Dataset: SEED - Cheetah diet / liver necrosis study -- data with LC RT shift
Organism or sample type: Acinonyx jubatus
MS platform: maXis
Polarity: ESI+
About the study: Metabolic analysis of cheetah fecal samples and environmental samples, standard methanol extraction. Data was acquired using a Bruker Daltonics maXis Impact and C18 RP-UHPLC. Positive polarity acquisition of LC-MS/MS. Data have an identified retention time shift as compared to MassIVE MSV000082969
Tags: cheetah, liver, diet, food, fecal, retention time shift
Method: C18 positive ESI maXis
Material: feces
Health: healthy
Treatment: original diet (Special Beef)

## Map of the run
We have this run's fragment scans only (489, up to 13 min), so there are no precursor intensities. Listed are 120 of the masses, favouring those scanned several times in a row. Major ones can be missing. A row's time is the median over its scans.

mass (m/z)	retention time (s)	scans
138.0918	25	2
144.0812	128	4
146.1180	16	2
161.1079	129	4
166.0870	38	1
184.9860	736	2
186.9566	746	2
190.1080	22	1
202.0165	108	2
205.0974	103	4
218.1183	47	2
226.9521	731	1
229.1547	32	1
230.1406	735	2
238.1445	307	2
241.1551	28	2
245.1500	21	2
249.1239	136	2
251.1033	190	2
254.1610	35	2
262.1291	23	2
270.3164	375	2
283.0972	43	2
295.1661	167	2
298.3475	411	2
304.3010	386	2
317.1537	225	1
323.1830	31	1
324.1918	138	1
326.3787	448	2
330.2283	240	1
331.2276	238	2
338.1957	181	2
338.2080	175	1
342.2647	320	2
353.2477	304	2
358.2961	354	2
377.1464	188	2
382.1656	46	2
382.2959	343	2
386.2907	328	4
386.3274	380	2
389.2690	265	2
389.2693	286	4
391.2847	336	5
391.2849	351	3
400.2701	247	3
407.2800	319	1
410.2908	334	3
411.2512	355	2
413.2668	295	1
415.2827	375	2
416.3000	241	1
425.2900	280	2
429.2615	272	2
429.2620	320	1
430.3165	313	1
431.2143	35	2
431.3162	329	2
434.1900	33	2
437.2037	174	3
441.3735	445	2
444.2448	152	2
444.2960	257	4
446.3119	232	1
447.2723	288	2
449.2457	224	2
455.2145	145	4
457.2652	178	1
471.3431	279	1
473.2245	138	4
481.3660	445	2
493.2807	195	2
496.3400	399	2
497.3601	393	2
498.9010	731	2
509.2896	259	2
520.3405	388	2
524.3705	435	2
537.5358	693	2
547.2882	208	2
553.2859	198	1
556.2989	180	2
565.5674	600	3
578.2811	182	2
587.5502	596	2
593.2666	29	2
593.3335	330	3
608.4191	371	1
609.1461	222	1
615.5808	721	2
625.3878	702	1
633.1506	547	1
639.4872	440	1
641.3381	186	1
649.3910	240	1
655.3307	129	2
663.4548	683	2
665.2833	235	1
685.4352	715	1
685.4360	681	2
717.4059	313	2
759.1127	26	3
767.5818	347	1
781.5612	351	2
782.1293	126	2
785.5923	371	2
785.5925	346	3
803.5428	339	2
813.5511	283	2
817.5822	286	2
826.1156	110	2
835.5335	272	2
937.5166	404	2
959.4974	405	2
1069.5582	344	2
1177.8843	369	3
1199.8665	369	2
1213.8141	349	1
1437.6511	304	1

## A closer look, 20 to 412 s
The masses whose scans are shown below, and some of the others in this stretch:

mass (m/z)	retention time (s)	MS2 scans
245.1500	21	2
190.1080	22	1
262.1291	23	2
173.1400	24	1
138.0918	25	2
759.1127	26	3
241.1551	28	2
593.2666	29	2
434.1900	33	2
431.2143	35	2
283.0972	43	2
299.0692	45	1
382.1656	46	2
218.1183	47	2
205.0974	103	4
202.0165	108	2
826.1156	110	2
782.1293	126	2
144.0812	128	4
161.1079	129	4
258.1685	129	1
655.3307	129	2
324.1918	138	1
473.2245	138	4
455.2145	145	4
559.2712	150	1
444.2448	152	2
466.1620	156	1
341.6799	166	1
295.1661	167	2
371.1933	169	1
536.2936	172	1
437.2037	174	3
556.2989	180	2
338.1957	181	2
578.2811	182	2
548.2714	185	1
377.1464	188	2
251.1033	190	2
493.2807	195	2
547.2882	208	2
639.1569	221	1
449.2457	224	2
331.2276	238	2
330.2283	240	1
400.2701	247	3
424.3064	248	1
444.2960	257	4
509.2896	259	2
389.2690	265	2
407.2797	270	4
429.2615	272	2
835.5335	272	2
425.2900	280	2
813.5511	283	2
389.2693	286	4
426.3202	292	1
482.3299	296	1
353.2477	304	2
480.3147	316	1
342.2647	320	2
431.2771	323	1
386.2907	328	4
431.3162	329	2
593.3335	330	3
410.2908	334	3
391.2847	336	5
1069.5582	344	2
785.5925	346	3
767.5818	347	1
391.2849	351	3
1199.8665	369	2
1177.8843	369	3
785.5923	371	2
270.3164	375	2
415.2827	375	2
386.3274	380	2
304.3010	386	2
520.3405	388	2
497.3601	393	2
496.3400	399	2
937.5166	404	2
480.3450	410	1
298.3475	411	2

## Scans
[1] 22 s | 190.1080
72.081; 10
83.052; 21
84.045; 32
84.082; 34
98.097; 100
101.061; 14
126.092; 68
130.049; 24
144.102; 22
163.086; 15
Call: Ion formula C8H16NO4+; adduct and structure open. Confidence 1.00. Likely class: Carboxylic acids and derivatives.
Assigned peaks:
m/z 72.081 C4H10N+
m/z 84.045 C4H6NO+
m/z 84.082 C5H10N+
m/z 98.097 C6H12N+ (C2H4O4 lost)
m/z 101.061 C5H9O2+ (C3H7NO2 lost)
m/z 126.092 C7H12NO+ (CH2O2 + H2O lost)
m/z 144.102 C7H14NO2+ (CH2O2 lost)

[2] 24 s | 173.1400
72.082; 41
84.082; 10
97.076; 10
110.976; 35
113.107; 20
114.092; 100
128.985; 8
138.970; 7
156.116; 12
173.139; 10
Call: C7H17N4O+; most likely C7H16N4O as [M+H]+. No structure assigned. Confidence 0.96.
Ranked candidates for C7H16N4O [M+H]+:
Acetylagmatine, CC(=O)NCCCCNC(=N)N (0.28)
none of these (0.72)
Assigned peaks:
m/z 72.082 C4H10N+
m/z 84.082 C5H10N+ (C2H7N3O lost)
m/z 97.076 C5H9N2+ (C2H8N2O lost)
m/z 113.107 C6H13N2+ (CH4N2O lost)
m/z 114.092 C6H12NO+ (CH5N3 lost)
m/z 173.139 C7H17N4O+ precursor

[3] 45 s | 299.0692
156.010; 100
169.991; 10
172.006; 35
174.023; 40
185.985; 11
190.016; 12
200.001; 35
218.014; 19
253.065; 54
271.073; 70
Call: Likely iron adduct ion: FeC11H19N2O4+. Confidence 0.75.

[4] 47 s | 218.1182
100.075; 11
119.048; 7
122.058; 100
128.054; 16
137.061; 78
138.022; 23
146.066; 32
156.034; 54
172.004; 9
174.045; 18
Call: Fragments with one fitting formula: 137.061 C8H9O2+.

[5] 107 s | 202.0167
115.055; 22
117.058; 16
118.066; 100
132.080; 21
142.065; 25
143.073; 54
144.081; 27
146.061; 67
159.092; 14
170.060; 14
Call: No annotation.

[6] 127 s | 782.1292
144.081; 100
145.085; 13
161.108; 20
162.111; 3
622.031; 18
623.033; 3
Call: Fragments with one fitting formula: 161.108 C10H13N2+, 144.081 C10H10N+.

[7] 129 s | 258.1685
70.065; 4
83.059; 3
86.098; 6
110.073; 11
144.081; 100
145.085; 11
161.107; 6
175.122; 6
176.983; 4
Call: Fragments with one fitting formula: 161.107 C10H13N2+.

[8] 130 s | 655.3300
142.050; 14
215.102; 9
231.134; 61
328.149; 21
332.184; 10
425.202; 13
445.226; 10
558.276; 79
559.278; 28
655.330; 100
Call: C29H47N6O11+; most likely C29H46N6O11 as [M+H]+. No structure assigned. Confidence 0.95. Likely class: Carboxylic acids and derivatives.
Ranked candidates for C29H46N6O11 [M+H]+:
CC(C)C(NC(=O)C1CC(O)CN1C(=O)C(NC(=O)C1CC(O)CN1C(=O)C1CC(O)CN1C(=O)C1CCCN1)C(C)O)C(=O)O (in silico) (0.16)
none of these (0.84)
Assigned peaks:
m/z 142.050 C6H8NO3+
m/z 215.102 C9H15N2O4+
m/z 231.134 C10H19N2O4+
m/z 332.184 C14H26N3O6+
m/z 655.330 C29H47N6O11+ precursor

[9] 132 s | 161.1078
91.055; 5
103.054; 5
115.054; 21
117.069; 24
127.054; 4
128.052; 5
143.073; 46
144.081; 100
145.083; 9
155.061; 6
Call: [M+H]+ of C10H12N2, probably Tryptamine, NCCc1c[nH]c2ccccc12. Confidence 0.83. Likely class: Indoles and derivatives.
Ranked candidates for C10H12N2 [M+H]+:
Tryptamine, NCCc1c[nH]c2ccccc12 (0.83)
none of these (0.17)
Assigned peaks:
m/z 91.055 C7H7+ (C3H6N2 lost)
m/z 103.054 C8H7+ (C2H6N2 lost)
m/z 115.054 C9H7+ (CH6N2 lost)
m/z 143.073 C10H9N+•
m/z 144.081 C10H10N+ (NH3 lost)

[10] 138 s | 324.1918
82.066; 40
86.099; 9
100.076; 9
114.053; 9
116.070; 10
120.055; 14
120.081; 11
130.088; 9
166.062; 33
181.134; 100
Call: C16H26N3O4+; most likely C16H25N3O4 as [M+H]+. No structure assigned. Confidence 0.79. Likely class: Carboxylic acids and derivatives.
Assigned peaks:
m/z 82.066 C5H8N+
m/z 100.076 C5H10NO+
m/z 116.070 C5H10NO2+
m/z 120.081 C8H10N+
m/z 166.062 C7H8N3O2+
m/z 181.134 C10H17N2O+

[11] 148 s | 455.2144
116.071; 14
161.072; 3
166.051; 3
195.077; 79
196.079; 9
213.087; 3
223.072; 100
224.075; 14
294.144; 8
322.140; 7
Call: Tentative composition C20H31N4O8+. This ion alone may not settle the call. Confidence 0.61.
Assigned peaks:
m/z 116.071 C5H10NO2+
m/z 195.077 C9H11N2O3+
m/z 223.072 C10H11N2O4+
m/z 294.144 C14H20N3O4+
m/z 322.140 C15H20N3O5+

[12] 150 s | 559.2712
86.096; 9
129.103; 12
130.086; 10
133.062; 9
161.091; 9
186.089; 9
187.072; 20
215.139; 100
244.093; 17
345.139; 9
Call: Fragments with one fitting formula: 129.103 C6H13N2O+, 86.096 C5H12N+.

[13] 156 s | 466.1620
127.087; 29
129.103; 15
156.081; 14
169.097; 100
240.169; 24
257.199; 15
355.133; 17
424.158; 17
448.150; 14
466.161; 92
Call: Fragments with one fitting formula: 156.081 C11H10N+, 129.103 C6H13N2O+, 127.087 C6H11N2O+.

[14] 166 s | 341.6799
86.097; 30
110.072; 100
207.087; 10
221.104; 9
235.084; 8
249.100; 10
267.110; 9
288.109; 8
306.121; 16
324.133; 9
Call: Fragments with one fitting formula: 86.097 C5H12N+. Often a marker: 86.097 (leucine or isoleucine immonium); isomers are possible.

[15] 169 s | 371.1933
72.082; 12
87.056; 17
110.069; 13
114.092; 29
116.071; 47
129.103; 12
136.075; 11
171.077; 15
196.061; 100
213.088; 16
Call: Tentative composition C16H27N4O6+. This ion alone may not settle the call. Confidence 0.53.
Assigned peaks:
m/z 87.056 C3H7N2O+
m/z 114.092 C6H12NO+
m/z 116.071 C5H10NO2+
m/z 129.103 C6H13N2O+
m/z 136.075 C8H10NO+
m/z 171.077 C7H11N2O3+
m/z 196.061 C9H10NO4+
m/z 213.088 C9H13N2O4+

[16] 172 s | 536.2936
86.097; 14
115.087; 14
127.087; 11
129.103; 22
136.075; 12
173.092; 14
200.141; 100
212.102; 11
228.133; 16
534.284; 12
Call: Fragments with one fitting formula: 173.092 C7H13N2O3+, 129.103 C6H13N2O+, 127.087 C6H11N2O+, 115.087 C5H11N2O+, 86.097 C5H12N+.

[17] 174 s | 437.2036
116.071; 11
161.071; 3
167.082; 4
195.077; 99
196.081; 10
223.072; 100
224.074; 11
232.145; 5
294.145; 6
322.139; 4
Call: Tentative composition C20H29N4O7+. Confidence 0.58.
Assigned peaks:
m/z 116.071 C5H10NO2+
m/z 195.077 C9H11N2O3+
m/z 223.072 C10H11N2O4+
m/z 232.145 C13H18N3O+
m/z 294.145 C14H20N3O4+

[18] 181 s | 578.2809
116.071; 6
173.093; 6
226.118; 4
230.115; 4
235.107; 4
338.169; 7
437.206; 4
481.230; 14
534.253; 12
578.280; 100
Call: C25H41N5NaO9+; most likely C25H41N5O9 as [M+Na]+. No structure assigned. This ion alone may not settle the call. Confidence 0.92.
Assigned peaks:
m/z 116.071 C5H10NO2+
m/z 173.093 C7H13N2O3+
m/z 230.115 C9H16N3O4+
m/z 235.107 C10H16N2NaO3+
m/z 534.253 C23H37N5NaO8+ (C2H4O lost)
m/z 578.280 C25H41N5NaO9+ precursor

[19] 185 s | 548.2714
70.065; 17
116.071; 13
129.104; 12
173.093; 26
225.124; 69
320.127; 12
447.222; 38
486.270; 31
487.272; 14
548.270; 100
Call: Fragments with one fitting formula: 173.093 C7H13N2O3+, 116.071 C5H10NO2+, 70.065 C4H8N+. Often a marker: 70.065 (proline immonium); isomers are possible.

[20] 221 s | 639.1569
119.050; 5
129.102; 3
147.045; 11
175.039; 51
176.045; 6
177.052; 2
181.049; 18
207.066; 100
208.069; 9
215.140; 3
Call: Ion formula C28H31O17+; adduct and structure open. Confidence 0.99. Likely class: Organooxygen compounds.
Assigned peaks:
m/z 119.050 C8H7O+
m/z 147.045 C9H7O2+
m/z 175.039 C10H7O3+
m/z 181.049 C9H9O4+
m/z 207.066 C11H11O4+

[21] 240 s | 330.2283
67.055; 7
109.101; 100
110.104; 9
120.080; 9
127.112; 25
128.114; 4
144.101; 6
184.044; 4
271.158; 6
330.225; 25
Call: Ion formula C17H32NO5+; adduct and structure open. Confidence 1.00.
Assigned peaks:
m/z 67.055 C5H7+
m/z 109.101 C8H13+
m/z 120.080 C8H10N+
m/z 127.112 C8H15O+
m/z 330.225 C17H32NO5+ precursor

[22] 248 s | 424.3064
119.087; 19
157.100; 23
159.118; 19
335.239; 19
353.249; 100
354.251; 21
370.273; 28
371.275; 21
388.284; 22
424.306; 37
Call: Ion formula C24H42NO5+; adduct and structure open. Confidence 1.00. Likely class: Steroids and steroid derivatives.
Ranked candidates for C24H38O5 [M+NH4]+:
3-alpha-7-beta-12-keto, CC(CCC(=O)O)C1CCC2C3C(O)CC4CC(O)CCC4(C)C3CC(=O)C12C (0.11)
7-Ketodeoxycholic acid, CC(CCC(=O)O)C1CCC2C3C(=O)CC4CC(O)CCC4(C)C3CC(O)C12C (0.07)
CC(CCC(=O)O)C1CCC2C3C(O)C=C4CC(O)CCC4(C)C3C(O)CC12C (0.06)
none of these (0.76)
Assigned peaks:
m/z 119.087 C9H11+
m/z 159.118 C12H15+
m/z 335.239 C24H31O+
m/z 353.249 C24H33O2+
m/z 370.273 C24H36NO2+ (3 H2O lost)
m/z 388.284 C24H38NO3+ (2 H2O lost)
m/z 424.306 C24H42NO5+ precursor

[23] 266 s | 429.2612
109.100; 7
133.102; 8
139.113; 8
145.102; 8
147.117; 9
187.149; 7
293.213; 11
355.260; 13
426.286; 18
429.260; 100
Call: Ion formula C24H38NaO5+; adduct and structure open. This scan alone may not settle the call. Confidence 0.94.
Assigned peaks:
m/z 133.102 C10H13+
m/z 139.113 C9H15O+
m/z 145.102 C11H13+
m/z 147.117 C11H15+
m/z 187.149 C14H19+
m/z 293.213 C18H29O3+
m/z 429.260 C24H38NaO5+ precursor

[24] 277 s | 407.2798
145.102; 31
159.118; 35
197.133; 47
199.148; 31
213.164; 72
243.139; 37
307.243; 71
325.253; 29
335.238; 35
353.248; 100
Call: C24H38O5, seen as [M+H]+. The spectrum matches 3-alpha-7-beta-12-keto, CC(CCC(=O)O)C1CCC2C3C(O)CC4CC(O)CCC4(C)C3CC(=O)C12C (MSI level 2). Belongs to Lipids and lipid-like molecules / Steroids and steroid derivatives.
Assigned peaks:
m/z 145.102 C11H13+
m/z 159.118 C12H15+
m/z 197.133 C15H17+
m/z 199.148 C15H19+
m/z 213.164 C16H21+
m/z 307.243 C23H31+
m/z 325.253 C23H33O+
m/z 335.238 C24H31O+
m/z 353.248 C24H33O2+ (3 H2O lost)

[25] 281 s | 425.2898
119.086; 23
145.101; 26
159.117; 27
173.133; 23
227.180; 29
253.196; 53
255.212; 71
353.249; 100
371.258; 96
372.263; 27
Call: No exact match. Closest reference: Varanic acid, CC(CCC(O)C(C)C(=O)O)C1CCC2C3C(O)CC4CC(O)CCC4(C)C3CC(O)C12C ([M+H]+ 467.3367), shifted by -42.0470 (-C3H6). 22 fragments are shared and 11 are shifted. Ion C24H41O6+, neutral C24H40O6. Treat the relationship as a lead only.
Assigned peaks:
m/z 119.086 C9H11+
m/z 145.101 C11H13+
m/z 159.117 C12H15+
m/z 173.133 C13H17+
m/z 227.180 C17H23+
m/z 353.249 C24H33O2+
m/z 371.258 C24H35O3+ (3 H2O lost)

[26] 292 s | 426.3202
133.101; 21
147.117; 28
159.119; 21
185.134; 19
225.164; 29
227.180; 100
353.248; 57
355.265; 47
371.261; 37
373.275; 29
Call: [M+NH4]+ of C24H40O5; probably cholic acid, CC(CCC(=O)O)C1CCC2C3C(O)CC4CC(O)CCC4(C)C3CC(O)C12C or a near isomer. Confidence 0.77.
Ranked candidates for C24H40O5 [M+NH4]+:
cholic acid, CC(CCC(=O)O)C1CCC2C3C(O)CC4CC(O)CCC4(C)C3CC(O)C12C (0.26)
3alpha,12alpha,15alpha-Trihydroxy-5beta-cholan-24-oic Acid, CC(CCC(=O)O)C1CC(O)C2C3CCC4CC(O)CCC4(C)C3CC(O)C12C (0.06)
CC(CCC(=O)O)C1CCC2C3C(O)CC4CC(O)CCC4(C)C3C(O)CC12C (0.06)
1,3,12-Trihydroxycholan-24-oic acid, CC(CCC(=O)O)C1CCC2C3CCC4CC(O)CC(O)C4(C)C3CC(O)C12C (0.05)
none of these (0.57)
Assigned peaks:
m/z 133.101 C10H13+
m/z 147.117 C11H15+
m/z 185.134 C14H17+
m/z 225.164 C17H21+
m/z 227.180 C17H23+
m/z 355.265 C24H35O2+
m/z 373.275 C24H37O3+ (2 H2O + NH3 lost)

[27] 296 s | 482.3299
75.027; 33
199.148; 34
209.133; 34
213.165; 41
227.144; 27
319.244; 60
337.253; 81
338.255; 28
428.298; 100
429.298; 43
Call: Tentatively CSCCNC(=O)CCC(C)C1CCC2C3C(O)CC4CC(O)CCC4(C)C3CC(O)C12C (C27H47NO4S, [M+H]+). Confidence 0.50. Likely class: Steroids and steroid derivatives.
Ranked candidates for C27H47NO4S [M+H]+:
CSCCNC(=O)CCC(C)C1CCC2C3C(O)CC4CC(O)CCC4(C)C3CC(O)C12C (0.50)
CSCCNC(=O)CCC(C)C1CCC2C3C(O)C(O)C4CC(O)CCC4(C)C3CCC12C (0.09)
none of these (0.41)
Assigned peaks:
m/z 75.027 C3H7S+
m/z 199.148 C15H19+
m/z 209.133 C16H17+
m/z 213.165 C16H21+
m/z 227.144 C16H19O+
m/z 319.244 C24H31+
m/z 337.253 C24H33O+
m/z 428.298 C27H42NOS+ (3 H2O lost)

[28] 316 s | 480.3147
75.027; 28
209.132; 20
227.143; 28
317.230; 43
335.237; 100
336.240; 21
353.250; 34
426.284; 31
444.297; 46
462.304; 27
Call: [M+H]+ of C27H45NO4S, probably CSCCNC(=O)CCC(C)C1CCC2C3C(=O)CC4CC(O)CCC4(C)C3CC(O)C12C. Confidence 0.73. Likely class: Steroids and steroid derivatives.
Ranked candidates for C27H45NO4S [M+H]+:
CSCCNC(=O)CCC(C)C1CCC2C3C(=O)CC4CC(O)CCC4(C)C3CC(O)C12C (0.73)
none of these (0.27)
Assigned peaks:
m/z 75.027 C3H7S+
m/z 209.132 C16H17+
m/z 227.143 C16H19O+
m/z 317.230 C21H33S+
m/z 335.237 C24H31O+
m/z 426.284 C27H40NOS+ (3 H2O lost)
m/z 444.297 C27H42NO2S+ (2 H2O lost)
m/z 462.304 C27H44NO3S+ (H2O lost)

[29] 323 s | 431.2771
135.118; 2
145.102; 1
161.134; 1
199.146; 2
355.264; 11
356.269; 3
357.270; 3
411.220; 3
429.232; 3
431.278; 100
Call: Ion formula C24H40NaO5+; adduct and structure open. Confidence 0.99.
Assigned peaks:
m/z 135.118 C10H15+
m/z 145.102 C11H13+
m/z 355.264 C24H35O2+
m/z 431.278 C24H40NaO5+ precursor

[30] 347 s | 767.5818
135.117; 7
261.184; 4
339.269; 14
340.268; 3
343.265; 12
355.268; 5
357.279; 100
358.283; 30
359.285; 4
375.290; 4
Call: Ion formula C48H79O7+; adduct and structure open. This ion alone may not settle the call. Confidence 0.97.
Assigned peaks:
m/z 135.117 C10H15+
m/z 339.269 C24H35O+
m/z 343.265 C23H35O2+
m/z 357.279 C24H37O2+

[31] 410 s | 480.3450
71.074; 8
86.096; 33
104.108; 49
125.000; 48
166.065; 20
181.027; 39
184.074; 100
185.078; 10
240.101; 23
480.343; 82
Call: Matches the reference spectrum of LPC O-16:1: C24H50NO6P, ion [M+H]+. The chain is known only by its carbons and double bonds. Belongs to ether lysophosphatidylcholine.
Assigned peaks:
m/z 86.096 C5H12N+
m/z 104.108 C5H14NO+
m/z 125.000 C2H6O4P+
m/z 181.027 C5H10O5P+
m/z 184.074 C5H15NO4P+
m/z 240.101 C8H19NO5P+
m/z 480.343 C24H51NO6P+ precursor

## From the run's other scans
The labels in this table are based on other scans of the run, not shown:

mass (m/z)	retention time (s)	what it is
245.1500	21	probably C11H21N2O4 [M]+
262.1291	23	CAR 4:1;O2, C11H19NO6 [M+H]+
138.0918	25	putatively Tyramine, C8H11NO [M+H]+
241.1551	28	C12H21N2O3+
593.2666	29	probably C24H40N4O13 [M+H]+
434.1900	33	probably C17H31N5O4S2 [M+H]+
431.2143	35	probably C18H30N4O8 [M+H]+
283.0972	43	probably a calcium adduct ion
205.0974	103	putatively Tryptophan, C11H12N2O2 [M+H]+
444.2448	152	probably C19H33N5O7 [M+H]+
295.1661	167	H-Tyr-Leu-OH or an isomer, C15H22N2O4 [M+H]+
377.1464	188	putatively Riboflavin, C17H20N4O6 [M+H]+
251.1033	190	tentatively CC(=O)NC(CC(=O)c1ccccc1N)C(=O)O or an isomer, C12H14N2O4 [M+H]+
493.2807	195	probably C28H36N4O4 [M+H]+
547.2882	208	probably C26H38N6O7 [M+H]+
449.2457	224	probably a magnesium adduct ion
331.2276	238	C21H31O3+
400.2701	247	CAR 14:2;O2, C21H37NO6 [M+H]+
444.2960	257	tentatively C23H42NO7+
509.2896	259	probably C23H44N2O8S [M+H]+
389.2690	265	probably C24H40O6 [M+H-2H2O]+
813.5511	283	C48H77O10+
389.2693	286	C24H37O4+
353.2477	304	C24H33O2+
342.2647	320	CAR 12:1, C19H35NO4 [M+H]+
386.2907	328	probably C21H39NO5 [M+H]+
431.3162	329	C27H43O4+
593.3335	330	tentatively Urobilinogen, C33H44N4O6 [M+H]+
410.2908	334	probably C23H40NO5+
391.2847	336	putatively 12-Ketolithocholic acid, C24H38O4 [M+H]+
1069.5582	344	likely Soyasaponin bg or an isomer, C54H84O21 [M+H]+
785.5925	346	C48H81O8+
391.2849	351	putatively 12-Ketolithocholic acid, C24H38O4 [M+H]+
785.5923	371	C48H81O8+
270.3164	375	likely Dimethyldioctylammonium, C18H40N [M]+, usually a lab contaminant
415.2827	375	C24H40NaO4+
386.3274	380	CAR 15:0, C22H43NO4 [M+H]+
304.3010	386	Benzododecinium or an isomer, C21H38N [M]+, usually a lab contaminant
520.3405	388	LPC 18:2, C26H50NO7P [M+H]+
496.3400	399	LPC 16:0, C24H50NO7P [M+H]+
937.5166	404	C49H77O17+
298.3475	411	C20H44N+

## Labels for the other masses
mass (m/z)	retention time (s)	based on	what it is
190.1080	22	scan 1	C8H16NO4+
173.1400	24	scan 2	probably C7H16N4O [M+H]+
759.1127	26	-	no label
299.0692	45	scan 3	probably an iron adduct ion
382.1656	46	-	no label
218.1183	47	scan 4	no label
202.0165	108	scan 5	no label
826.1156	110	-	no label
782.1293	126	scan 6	no label
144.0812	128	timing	probably [M+H-NH3]+ of the molecule that gives 161.1079 (likely Tryptamine)
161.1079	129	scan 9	likely Tryptamine, C10H12N2 [M+H]+
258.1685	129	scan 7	no label
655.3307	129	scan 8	probably C29H46N6O11 [M+H]+
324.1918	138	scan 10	probably C16H25N3O4 [M+H]+
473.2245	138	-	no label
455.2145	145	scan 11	tentatively C20H31N4O8+
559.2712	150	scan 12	no label
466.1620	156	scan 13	no label
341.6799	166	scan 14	no label
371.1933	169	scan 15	tentatively C16H27N4O6+
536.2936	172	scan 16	no label
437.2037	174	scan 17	tentatively C20H29N4O7+
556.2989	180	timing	probably [M+H]+ of the molecule that gives 578.2811 (C25H41N5O9)
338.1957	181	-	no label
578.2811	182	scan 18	probably C25H41N5O9 [M+Na]+
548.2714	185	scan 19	no label
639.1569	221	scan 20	C28H31O17+
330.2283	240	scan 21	C17H32NO5+
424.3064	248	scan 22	C24H42NO5+
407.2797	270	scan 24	putatively 3-alpha-7-beta-12-keto, C24H38O5 [M+H]+
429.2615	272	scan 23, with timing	probably [M+Na]+ of the molecule that gives 407.2797 (putatively 3-alpha-7-beta-12-keto)
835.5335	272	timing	probably [2M+Na]+ of the molecule that gives 407.2797 (putatively 3-alpha-7-beta-12-keto)
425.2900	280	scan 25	probably C24H40O6 [M+H]+
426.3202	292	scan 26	likely cholic acid or an isomer, C24H40O5 [M+NH4]+
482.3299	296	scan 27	tentatively CSCCNC(=O)CCC(C)C1CCC2C3C(O)CC4CC(O)CCC4(C)C3CC(O)C12C, C27H47NO4S [M+H]+
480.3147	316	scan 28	likely CSCCNC(=O)CCC(C)C1CCC2C3C(=O)CC4CC(O)CCC4(C)C3CC(O)C12C, C27H45NO4S [M+H]+
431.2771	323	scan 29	C24H40NaO5+
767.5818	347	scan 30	probably C48H79O7+
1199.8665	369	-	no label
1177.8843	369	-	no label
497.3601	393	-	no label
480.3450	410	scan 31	putatively LPC O-16:1, C24H50NO6P [M+H]+

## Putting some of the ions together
- At 129 s, 2 masses probably come from one molecule, likely Tryptamine (C10H12N2): 161.1079 [M+H]+ and 144.0812 [M+H-NH3]+.
- At 182 s, 2 masses probably come from one molecule, C25H41N5O9: 578.2811 [M+Na]+ and 556.2989 [M+H]+.
- At 270 s, 3 masses probably come from one molecule, putatively 3-alpha-7-beta-12-keto (C24H38O5): 407.2797 [M+H]+, 429.2615 [M+Na]+ and 835.5335 [2M+Na]+.